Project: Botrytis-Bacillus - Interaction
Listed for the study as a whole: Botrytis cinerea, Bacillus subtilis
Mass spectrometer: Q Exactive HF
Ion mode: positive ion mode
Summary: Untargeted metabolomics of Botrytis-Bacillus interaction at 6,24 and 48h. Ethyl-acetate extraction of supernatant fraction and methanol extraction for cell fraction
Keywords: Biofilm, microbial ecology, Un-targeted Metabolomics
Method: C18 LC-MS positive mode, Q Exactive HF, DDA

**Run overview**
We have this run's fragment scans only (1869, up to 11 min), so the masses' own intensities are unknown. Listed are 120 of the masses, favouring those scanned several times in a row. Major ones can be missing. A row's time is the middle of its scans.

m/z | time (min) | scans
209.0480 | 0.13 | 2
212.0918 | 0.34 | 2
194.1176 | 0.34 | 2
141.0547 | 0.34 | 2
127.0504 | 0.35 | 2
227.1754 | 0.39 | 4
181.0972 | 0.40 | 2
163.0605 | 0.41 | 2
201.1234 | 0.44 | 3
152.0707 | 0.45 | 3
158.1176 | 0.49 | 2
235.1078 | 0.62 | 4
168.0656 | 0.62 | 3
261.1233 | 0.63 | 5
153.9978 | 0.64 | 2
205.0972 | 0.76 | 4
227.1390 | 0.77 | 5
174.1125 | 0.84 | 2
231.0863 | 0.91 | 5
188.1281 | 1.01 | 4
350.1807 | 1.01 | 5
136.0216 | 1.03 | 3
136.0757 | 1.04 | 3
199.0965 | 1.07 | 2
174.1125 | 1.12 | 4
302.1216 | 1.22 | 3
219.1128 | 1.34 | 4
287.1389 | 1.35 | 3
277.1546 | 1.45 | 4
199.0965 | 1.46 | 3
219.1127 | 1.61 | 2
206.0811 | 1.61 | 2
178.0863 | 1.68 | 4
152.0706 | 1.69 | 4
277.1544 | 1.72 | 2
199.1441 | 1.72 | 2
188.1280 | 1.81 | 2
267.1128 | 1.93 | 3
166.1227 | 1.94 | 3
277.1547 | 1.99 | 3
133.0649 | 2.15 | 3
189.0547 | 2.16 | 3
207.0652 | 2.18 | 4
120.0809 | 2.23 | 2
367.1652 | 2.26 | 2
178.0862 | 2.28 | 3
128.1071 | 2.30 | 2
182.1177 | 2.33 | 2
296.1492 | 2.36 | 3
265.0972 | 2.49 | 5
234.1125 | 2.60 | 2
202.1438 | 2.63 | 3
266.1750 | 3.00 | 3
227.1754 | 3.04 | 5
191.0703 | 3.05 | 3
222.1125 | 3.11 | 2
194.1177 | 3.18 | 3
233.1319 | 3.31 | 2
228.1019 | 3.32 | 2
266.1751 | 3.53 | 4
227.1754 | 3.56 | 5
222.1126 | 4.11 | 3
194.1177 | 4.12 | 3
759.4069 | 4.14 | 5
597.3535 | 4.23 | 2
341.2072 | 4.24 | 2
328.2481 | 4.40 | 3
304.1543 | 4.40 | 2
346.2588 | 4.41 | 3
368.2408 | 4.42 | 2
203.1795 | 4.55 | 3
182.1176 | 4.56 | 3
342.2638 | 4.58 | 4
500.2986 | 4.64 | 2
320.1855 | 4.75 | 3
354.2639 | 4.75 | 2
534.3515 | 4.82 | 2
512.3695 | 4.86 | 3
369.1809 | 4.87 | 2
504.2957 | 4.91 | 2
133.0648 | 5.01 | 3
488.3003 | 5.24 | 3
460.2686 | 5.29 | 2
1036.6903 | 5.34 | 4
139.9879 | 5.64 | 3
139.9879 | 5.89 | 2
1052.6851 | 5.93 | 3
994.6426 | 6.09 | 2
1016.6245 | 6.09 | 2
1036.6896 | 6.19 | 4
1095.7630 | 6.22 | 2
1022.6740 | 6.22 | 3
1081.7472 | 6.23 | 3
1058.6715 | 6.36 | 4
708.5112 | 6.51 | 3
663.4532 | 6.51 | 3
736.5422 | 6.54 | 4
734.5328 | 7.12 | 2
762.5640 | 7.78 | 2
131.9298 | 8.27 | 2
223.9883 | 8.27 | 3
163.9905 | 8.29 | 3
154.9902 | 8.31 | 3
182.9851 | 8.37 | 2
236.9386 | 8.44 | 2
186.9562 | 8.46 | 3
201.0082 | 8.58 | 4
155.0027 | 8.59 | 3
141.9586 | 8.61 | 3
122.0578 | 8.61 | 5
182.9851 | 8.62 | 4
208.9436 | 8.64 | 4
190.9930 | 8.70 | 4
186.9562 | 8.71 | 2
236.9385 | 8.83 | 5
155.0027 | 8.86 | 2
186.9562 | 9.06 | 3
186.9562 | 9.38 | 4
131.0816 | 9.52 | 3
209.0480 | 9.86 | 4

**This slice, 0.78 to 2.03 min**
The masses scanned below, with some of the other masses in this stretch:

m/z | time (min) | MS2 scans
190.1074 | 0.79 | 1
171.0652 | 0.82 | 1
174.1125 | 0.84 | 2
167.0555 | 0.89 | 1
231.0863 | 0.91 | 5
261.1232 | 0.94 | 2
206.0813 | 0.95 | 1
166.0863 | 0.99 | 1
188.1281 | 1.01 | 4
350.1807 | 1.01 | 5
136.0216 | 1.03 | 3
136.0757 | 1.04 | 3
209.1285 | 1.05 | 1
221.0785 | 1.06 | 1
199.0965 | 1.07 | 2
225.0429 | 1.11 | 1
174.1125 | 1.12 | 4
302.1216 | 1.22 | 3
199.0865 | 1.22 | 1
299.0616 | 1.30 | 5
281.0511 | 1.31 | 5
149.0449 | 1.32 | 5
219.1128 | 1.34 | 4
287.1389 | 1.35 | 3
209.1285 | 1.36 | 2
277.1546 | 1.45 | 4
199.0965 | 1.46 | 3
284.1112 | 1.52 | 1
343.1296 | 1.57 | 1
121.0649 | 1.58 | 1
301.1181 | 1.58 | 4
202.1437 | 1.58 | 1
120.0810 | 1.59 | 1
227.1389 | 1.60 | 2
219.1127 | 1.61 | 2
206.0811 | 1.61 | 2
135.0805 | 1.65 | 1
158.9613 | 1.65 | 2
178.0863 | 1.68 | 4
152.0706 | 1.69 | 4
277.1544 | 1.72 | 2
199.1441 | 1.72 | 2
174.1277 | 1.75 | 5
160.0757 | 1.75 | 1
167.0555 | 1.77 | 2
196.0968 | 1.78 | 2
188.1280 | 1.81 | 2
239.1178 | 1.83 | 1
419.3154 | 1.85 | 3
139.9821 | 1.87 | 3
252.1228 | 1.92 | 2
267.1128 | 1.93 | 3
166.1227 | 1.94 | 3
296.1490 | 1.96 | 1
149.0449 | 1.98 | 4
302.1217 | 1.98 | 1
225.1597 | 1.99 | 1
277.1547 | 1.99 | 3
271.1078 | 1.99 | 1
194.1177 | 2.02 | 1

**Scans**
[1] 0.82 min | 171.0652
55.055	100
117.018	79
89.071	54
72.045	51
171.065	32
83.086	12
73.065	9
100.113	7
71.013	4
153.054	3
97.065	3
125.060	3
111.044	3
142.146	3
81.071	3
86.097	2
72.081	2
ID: Ion formula C8H11O4+; adduct and structure open. (p = 0.99).
Peak formulas, by exact mass: 171.065 C8H11O4+ precursor; 117.018 C4H5O4+ loss of C4H6; 83.086 C6H11+ loss of C2O4; 73.065 C4H9O+ loss of C4H2O3; 55.055 C4H7+ loss of C4H4O4

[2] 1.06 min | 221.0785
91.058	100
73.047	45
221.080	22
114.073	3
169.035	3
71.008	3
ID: Ion formula C10H14NaO4+; adduct and structure open. This ion alone may not settle the call. Much of the strong signal is not assigned to this ion.

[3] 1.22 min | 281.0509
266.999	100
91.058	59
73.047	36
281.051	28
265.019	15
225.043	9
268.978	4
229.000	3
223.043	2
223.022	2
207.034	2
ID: Likely siloxane background ion. (p = 0.95)

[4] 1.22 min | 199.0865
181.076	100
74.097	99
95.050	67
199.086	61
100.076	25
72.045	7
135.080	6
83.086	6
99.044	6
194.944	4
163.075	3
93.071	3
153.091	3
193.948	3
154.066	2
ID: Likely formula C12H10N2O ([M+H]+, ion C12H11N2O+). (p = 0.76).
Peak formulas, by exact mass: 199.086 C12H11N2O+ precursor; 181.076 C12H9N2+ loss of H2O; 95.050 C6H7O+ loss of C6H4N2; 72.045 C3H6NO+ loss of C9H5N

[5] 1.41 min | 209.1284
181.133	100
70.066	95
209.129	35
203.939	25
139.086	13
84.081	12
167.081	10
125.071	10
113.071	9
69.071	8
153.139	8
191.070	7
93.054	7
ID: Ion formula C11H17N2O2+; adduct and structure open. (p = 1.00). Class: Carboxylic acids and derivatives.
Peak formulas, by exact mass: 209.129 C11H17N2O2+ precursor; 181.133 C10H17N2O+ loss of CO; 167.081 C8H11N2O2+ loss of C3H6; 153.139 C9H17N2+ loss of C2O2; 139.086 C7H11N2O+ loss of C4H6O; 125.071 C6H9N2O+ loss of C5H8O; 113.071 C5H9N2O+ loss of C6H8O; 84.081 C5H10N+ loss of C6H7NO2; 70.066 C4H8N+ loss of C7H9NO2; 69.071 C5H9+ loss of C6H8N2O2
Ranked candidates for C11H16N2O2 [M+H]+: 17% CC(C)C=C1NC(=O)C2CCCN2C1=O; 83% other

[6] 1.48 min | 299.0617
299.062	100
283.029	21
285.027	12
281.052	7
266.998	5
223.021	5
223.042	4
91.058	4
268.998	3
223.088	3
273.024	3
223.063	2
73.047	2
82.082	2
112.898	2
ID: Likely metal adduct ion. (p = 0.52)

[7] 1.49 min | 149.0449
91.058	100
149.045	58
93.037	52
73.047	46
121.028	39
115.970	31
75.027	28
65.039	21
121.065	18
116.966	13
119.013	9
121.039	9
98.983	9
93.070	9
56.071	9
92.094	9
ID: Unassigned.

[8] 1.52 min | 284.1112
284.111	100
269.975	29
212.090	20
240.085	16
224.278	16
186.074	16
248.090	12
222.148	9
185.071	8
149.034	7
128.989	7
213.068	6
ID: Best ion formula, uncertain: C16H15N2O3+. The selected precursor is its M+1 isotope peak.

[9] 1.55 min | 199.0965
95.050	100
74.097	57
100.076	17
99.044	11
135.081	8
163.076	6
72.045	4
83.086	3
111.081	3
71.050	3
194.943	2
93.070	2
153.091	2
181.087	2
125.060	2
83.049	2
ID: Likely formula C10H14O4 ([M+H]+, ion C10H15O4+). (p = 0.89).
Peak formulas, by exact mass: 163.076 C10H11O2+ loss of 2 H2O; 135.081 C9H11O+ loss of CH2O2 + H2O; 99.044 C5H7O2+ loss of C5H8O2; 95.050 C6H7O+ loss of C4H8O3

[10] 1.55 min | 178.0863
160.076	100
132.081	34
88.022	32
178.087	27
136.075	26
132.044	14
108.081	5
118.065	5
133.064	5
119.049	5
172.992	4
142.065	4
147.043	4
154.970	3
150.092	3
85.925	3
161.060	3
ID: Likely formula C10H11NO2 ([M+H]+, ion C10H12NO2+). (p = 0.86).
Peak formulas, by exact mass: 178.087 C10H12NO2+ precursor; 160.076 C10H10NO+ loss of H2O; 147.043 C9H7O2+ loss of CH5N; 142.065 C10H8N+ loss of 2 H2O; 136.075 C8H10NO+ loss of C2H2O; 133.064 C9H9O+ loss of CH3NO; 132.081 C9H10N+ loss of CH2O2; 132.044 C8H6NO+ loss of C2H6O; 119.049 C8H7O+ loss of C2H5NO; 118.065 C8H8N+ loss of C2H4O2; 108.081 C7H10N+ loss of C3H2O2
Ranked candidates for C10H11NO2 [M+H]+: 5% 3-(2-hydroxyethyl)-1,3-dihydroindol-2-one, O=C1Nc2ccccc2C1CCO; 5% 3-hydroxy-1,3,4,5-tetrahydro-1-benzazepin-2-one, O=C1Nc2ccccc2CCC1O; 4% 3a-Hydroxyfuroindoline, OC12CCOC1Nc1ccccc12; 3% CC1c2ccccc2NC(=O)C1O (in silico); 83% other

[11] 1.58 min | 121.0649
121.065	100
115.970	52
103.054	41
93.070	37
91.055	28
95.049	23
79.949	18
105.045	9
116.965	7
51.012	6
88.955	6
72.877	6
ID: Ion formula C8H9O+; adduct and structure open. May be an in-source fragment. (p = 0.91).
Peak formulas, by exact mass: 121.065 C8H9O+ precursor; 103.054 C8H7+ loss of H2O; 95.049 C6H7O+ loss of C2H2; 93.070 C7H9+ loss of CO; 91.055 C7H7+ loss of CH2O

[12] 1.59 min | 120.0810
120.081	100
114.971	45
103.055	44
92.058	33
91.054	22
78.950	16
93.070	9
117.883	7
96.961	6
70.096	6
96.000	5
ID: Ion formula C8H10N+; adduct and structure open. May be an in-source fragment.

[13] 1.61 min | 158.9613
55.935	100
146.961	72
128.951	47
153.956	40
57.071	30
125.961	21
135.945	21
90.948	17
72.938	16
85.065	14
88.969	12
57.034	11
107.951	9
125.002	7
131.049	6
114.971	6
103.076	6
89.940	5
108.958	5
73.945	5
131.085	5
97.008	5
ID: Likely salt cluster ion. (p = 0.80)

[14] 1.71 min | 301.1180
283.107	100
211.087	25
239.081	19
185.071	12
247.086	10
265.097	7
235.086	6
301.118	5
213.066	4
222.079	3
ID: Tentatively 3,4,5-trihydroxy-1-(9H-pyrido[3,4-b]indol-1-yl)pentan-1-one, O=C(CC(O)C(O)CO)c1nccc2c1[nH]c1ccccc12 (C16H16N2O4, [M+H]+). (p = 0.64). Class: Harmala alkaloids.
Peak formulas, by exact mass: 301.118 C16H17N2O4+ precursor; 283.107 C16H15N2O3+ loss of H2O; 265.097 C16H13N2O2+ loss of 2 H2O; 247.086 C16H11N2O+ loss of 3 H2O; 239.081 C14H11N2O2+ loss of C2H6O2; 235.086 C15H11N2O+; 213.066 C12H9N2O2+ loss of C4H8O2; 211.087 C13H11N2O+ loss of C3H6O3; 185.071 C11H9N2O+ loss of C5H8O3
Ranked candidates for C16H16N2O4 [M+H]+: 64% 3,4,5-trihydroxy-1-(9H-pyrido[3,4-b]indol-1-yl)pentan-1-one, O=C(CC(O)C(O)CO)c1nccc2c1[nH]c1ccccc12; 3% 3,4,5-trihydroxy-2-(9H-pyrido[3,4-b]indol-1-yl)pentanal, O=CC(c1nccc2c1[nH]c1ccccc12)C(O)C(O)CO; 33% other

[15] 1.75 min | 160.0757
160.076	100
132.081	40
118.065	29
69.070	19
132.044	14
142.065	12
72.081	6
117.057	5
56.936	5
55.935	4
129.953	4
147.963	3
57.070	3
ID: Elutes with scan 10, and together they fit one molecule, C10H11NO2, as [M+H]+ there and [M+H-H2O]+ here. So this ion is probably C10H10NO+.
Peak formulas, by exact mass: 160.076 C10H10NO+ precursor; 142.065 C10H8N+ loss of H2O; 132.081 C9H10N+ loss of CO; 132.044 C8H6NO+ loss of C2H4; 118.065 C8H8N+ loss of C2H2O; 117.057 C8H7N+•

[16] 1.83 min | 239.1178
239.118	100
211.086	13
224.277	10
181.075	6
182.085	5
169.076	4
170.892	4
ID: Best ion formula, uncertain: C15H15N2O+.

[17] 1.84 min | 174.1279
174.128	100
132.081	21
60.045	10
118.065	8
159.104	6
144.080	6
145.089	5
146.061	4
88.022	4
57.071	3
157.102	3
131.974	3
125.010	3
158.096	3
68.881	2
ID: Tentatively 2,2,4-Trimethyl-1,2-dihydroquinoline, CC1=CC(C)(C)Nc2ccccc21 or a related isomer (C12H15N, [M+H]+). (p = 0.60).
Peak formulas, by exact mass: 174.128 C12H16N+ precursor; 159.104 C11H13N+•; 158.096 C11H12N+ loss of CH4; 157.102 C12H13+ loss of NH3; 145.089 C10H11N+•; 144.080 C10H10N+ loss of C2H6; 132.081 C9H10N+ loss of C3H6; 118.065 C8H8N+ loss of C4H8; 57.071 C4H9+ loss of C8H7N
Ranked candidates for C12H15N [M+H]+: 39% 2,2,4-Trimethyl-1,2-dihydroquinoline, CC1=CC(C)(C)Nc2ccccc21; 61% other

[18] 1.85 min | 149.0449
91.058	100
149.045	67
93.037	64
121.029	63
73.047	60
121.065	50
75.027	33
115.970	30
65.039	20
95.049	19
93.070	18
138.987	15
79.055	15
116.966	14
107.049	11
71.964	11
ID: By mass alone: 95.049 C6H7O+, 79.055 C6H7+.

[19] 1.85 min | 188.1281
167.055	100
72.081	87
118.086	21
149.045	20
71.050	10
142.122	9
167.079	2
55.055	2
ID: Likely formula C9H17NO3 ([M+H]+, ion C9H18NO3+). Much of the strong signal is not assigned to this ion.

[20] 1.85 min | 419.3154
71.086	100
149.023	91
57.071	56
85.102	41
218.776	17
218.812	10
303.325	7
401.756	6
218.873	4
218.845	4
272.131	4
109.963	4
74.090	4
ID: Likely formula C26H42O4 ([M+H]+, ion C26H43O4+). (p = 0.96). Class: Benzene and substituted derivatives.
Peak formulas, by exact mass: 149.023 C8H5O3+; 85.102 C6H13+; 71.086 C5H11+; 57.071 C4H9+

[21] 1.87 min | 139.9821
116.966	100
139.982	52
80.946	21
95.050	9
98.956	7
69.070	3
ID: Likely inorganic or metal-containing ion. (p = 0.80)

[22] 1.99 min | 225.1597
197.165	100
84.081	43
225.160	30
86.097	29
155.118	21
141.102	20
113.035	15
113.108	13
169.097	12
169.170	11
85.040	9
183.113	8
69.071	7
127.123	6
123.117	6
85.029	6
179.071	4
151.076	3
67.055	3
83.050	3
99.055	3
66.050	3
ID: Ion formula C12H21N2O2+; adduct and structure open. (p = 0.99).
Peak formulas, by exact mass: 225.160 C12H21N2O2+ precursor; 197.165 C11H21N2O+ loss of CO; 183.113 C9H15N2O2+ loss of C3H6; 169.170 C10H21N2+ loss of C2O2; 169.097 C8H13N2O2+ loss of C4H8; 155.118 C8H15N2O+ loss of C4H6O; 141.102 C7H13N2O+ loss of C5H8O; 127.123 C7H15N2+ loss of C5H6O2; 123.117 C9H15+ loss of C3H6N2O2; 113.108 C6H13N2+ loss of C6H8O2; 113.035 C4H5N2O2+ loss of C8H16; 86.097 C5H12N+ loss of C7H9NO2; 85.040 C3H5N2O+ loss of C9H16O; 85.029 C4H5O2+ loss of C8H16N2; 84.081 C5H10N+ loss of C7H11NO2; 69.071 C5H9+ loss of C7H12N2O2

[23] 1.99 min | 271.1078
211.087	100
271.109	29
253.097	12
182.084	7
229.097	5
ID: Likely formula C15H14N2O3 ([M+H]+, ion C15H15N2O3+). (p = 0.96).
Peak formulas, by exact mass: 271.109 C15H15N2O3+ precursor; 253.097 C15H13N2O2+ loss of H2O; 229.097 C13H13N2O2+ loss of C2H2O; 211.087 C13H11N2O+ loss of C2H4O2
Ranked candidates for C15H14N2O3 [M+H]+: 7% COc1ccc2c(c1)[nH]c1c(CCC(=O)O)nccc12; 6% 2-(4-acetamidoanilino)benzoic acid, CC(=O)Nc1ccc(Nc2ccccc2C(=O)O)cc1; 5% CC(=O)OC(CO)c1nccc2c1[nH]c1ccccc12 (in silico); 82% other

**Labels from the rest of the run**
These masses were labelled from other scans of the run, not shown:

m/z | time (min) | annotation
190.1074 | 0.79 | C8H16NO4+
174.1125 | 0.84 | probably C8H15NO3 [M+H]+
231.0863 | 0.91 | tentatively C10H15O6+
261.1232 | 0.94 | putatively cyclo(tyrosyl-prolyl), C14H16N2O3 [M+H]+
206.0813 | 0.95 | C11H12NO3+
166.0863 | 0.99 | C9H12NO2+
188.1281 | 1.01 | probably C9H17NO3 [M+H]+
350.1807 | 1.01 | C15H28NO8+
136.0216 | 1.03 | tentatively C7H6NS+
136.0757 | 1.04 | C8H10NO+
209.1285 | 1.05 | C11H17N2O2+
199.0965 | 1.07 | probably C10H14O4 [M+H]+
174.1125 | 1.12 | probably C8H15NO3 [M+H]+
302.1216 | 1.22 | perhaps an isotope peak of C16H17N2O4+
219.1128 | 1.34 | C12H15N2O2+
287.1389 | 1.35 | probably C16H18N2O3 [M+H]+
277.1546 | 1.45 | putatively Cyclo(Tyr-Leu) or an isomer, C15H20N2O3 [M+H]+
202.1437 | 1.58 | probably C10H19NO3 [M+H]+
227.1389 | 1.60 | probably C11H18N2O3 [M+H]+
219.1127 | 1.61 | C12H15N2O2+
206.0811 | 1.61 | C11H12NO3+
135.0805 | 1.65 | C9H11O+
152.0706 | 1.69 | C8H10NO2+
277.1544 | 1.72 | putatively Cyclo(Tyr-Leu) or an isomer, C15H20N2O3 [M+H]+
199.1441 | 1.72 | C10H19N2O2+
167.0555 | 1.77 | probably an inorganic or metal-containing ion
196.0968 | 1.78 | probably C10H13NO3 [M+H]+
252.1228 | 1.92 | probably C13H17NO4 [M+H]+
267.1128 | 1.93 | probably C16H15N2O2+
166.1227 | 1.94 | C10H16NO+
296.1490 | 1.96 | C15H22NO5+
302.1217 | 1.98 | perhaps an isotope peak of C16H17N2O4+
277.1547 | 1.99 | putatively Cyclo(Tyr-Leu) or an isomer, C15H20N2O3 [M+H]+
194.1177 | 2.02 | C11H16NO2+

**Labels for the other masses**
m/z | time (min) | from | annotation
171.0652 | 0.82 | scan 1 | C8H11O4+
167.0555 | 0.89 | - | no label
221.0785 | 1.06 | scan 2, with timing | probably [M+Na]+ of the molecule that gives 199.0965 (C10H14O4)
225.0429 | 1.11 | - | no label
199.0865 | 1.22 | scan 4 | probably C12H10N2O [M+H]+
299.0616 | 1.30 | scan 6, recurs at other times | probably a metal adduct ion (perhaps background, or a peak's tail)
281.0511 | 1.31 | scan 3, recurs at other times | probably a siloxane background ion (perhaps background, or a peak's tail)
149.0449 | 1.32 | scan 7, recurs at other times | no label (perhaps background, or a peak's tail)
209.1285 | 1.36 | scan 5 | C11H17N2O2+
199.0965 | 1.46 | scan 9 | probably C10H14O4 [M+H]+
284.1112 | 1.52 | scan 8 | perhaps an isotope peak of C16H15N2O3+
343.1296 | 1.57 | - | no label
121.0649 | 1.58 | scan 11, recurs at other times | probably C8H9O+ (perhaps background, or a peak's tail)
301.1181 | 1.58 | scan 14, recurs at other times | tentatively 3,4,5-trihydroxy-1-(9H-pyrido[3,4-b]indol-1-yl)pentan-1-one, C16H16N2O4 [M+H]+ (perhaps background, or a peak's tail)
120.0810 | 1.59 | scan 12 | probably C8H10N+
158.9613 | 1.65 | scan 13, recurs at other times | probably a salt cluster ion (perhaps background, or a peak's tail)
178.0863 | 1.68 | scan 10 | probably C10H11NO2 [M+H]+
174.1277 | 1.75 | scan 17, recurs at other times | tentatively 2,2,4-Trimethyl-1,2-dihydroquinoline or an isomer, C12H15N [M+H]+, usually a lab contaminant (perhaps background, or a peak's tail)
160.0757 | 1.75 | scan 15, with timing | probably [M+H-H2O]+ of the molecule that gives 178.0863 (C10H11NO2)
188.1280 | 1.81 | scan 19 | probably C9H17NO3 [M+H]+ (the spectrum may be mixed)
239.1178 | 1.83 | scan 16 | tentatively C15H15N2O+
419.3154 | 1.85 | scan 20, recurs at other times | probably C26H42O4 [M+H]+ (perhaps background, or a peak's tail)
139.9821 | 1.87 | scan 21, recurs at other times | probably an inorganic or metal-containing ion (perhaps background, or a peak's tail)
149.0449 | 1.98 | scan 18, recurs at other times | no label (perhaps background, or a peak's tail)
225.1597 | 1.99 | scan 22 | C12H21N2O2+
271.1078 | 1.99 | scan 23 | probably C15H14N2O3 [M+H]+

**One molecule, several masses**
- At 1.07 min, 2 masses probably come from one molecule, C10H14O4: 199.0965 [M+H]+ and 221.0785 [M+Na]+.
- At 1.68 min, 2 masses probably come from one molecule, C10H11NO2: 178.0863 [M+H]+ and 160.0757 [M+H-H2O]+.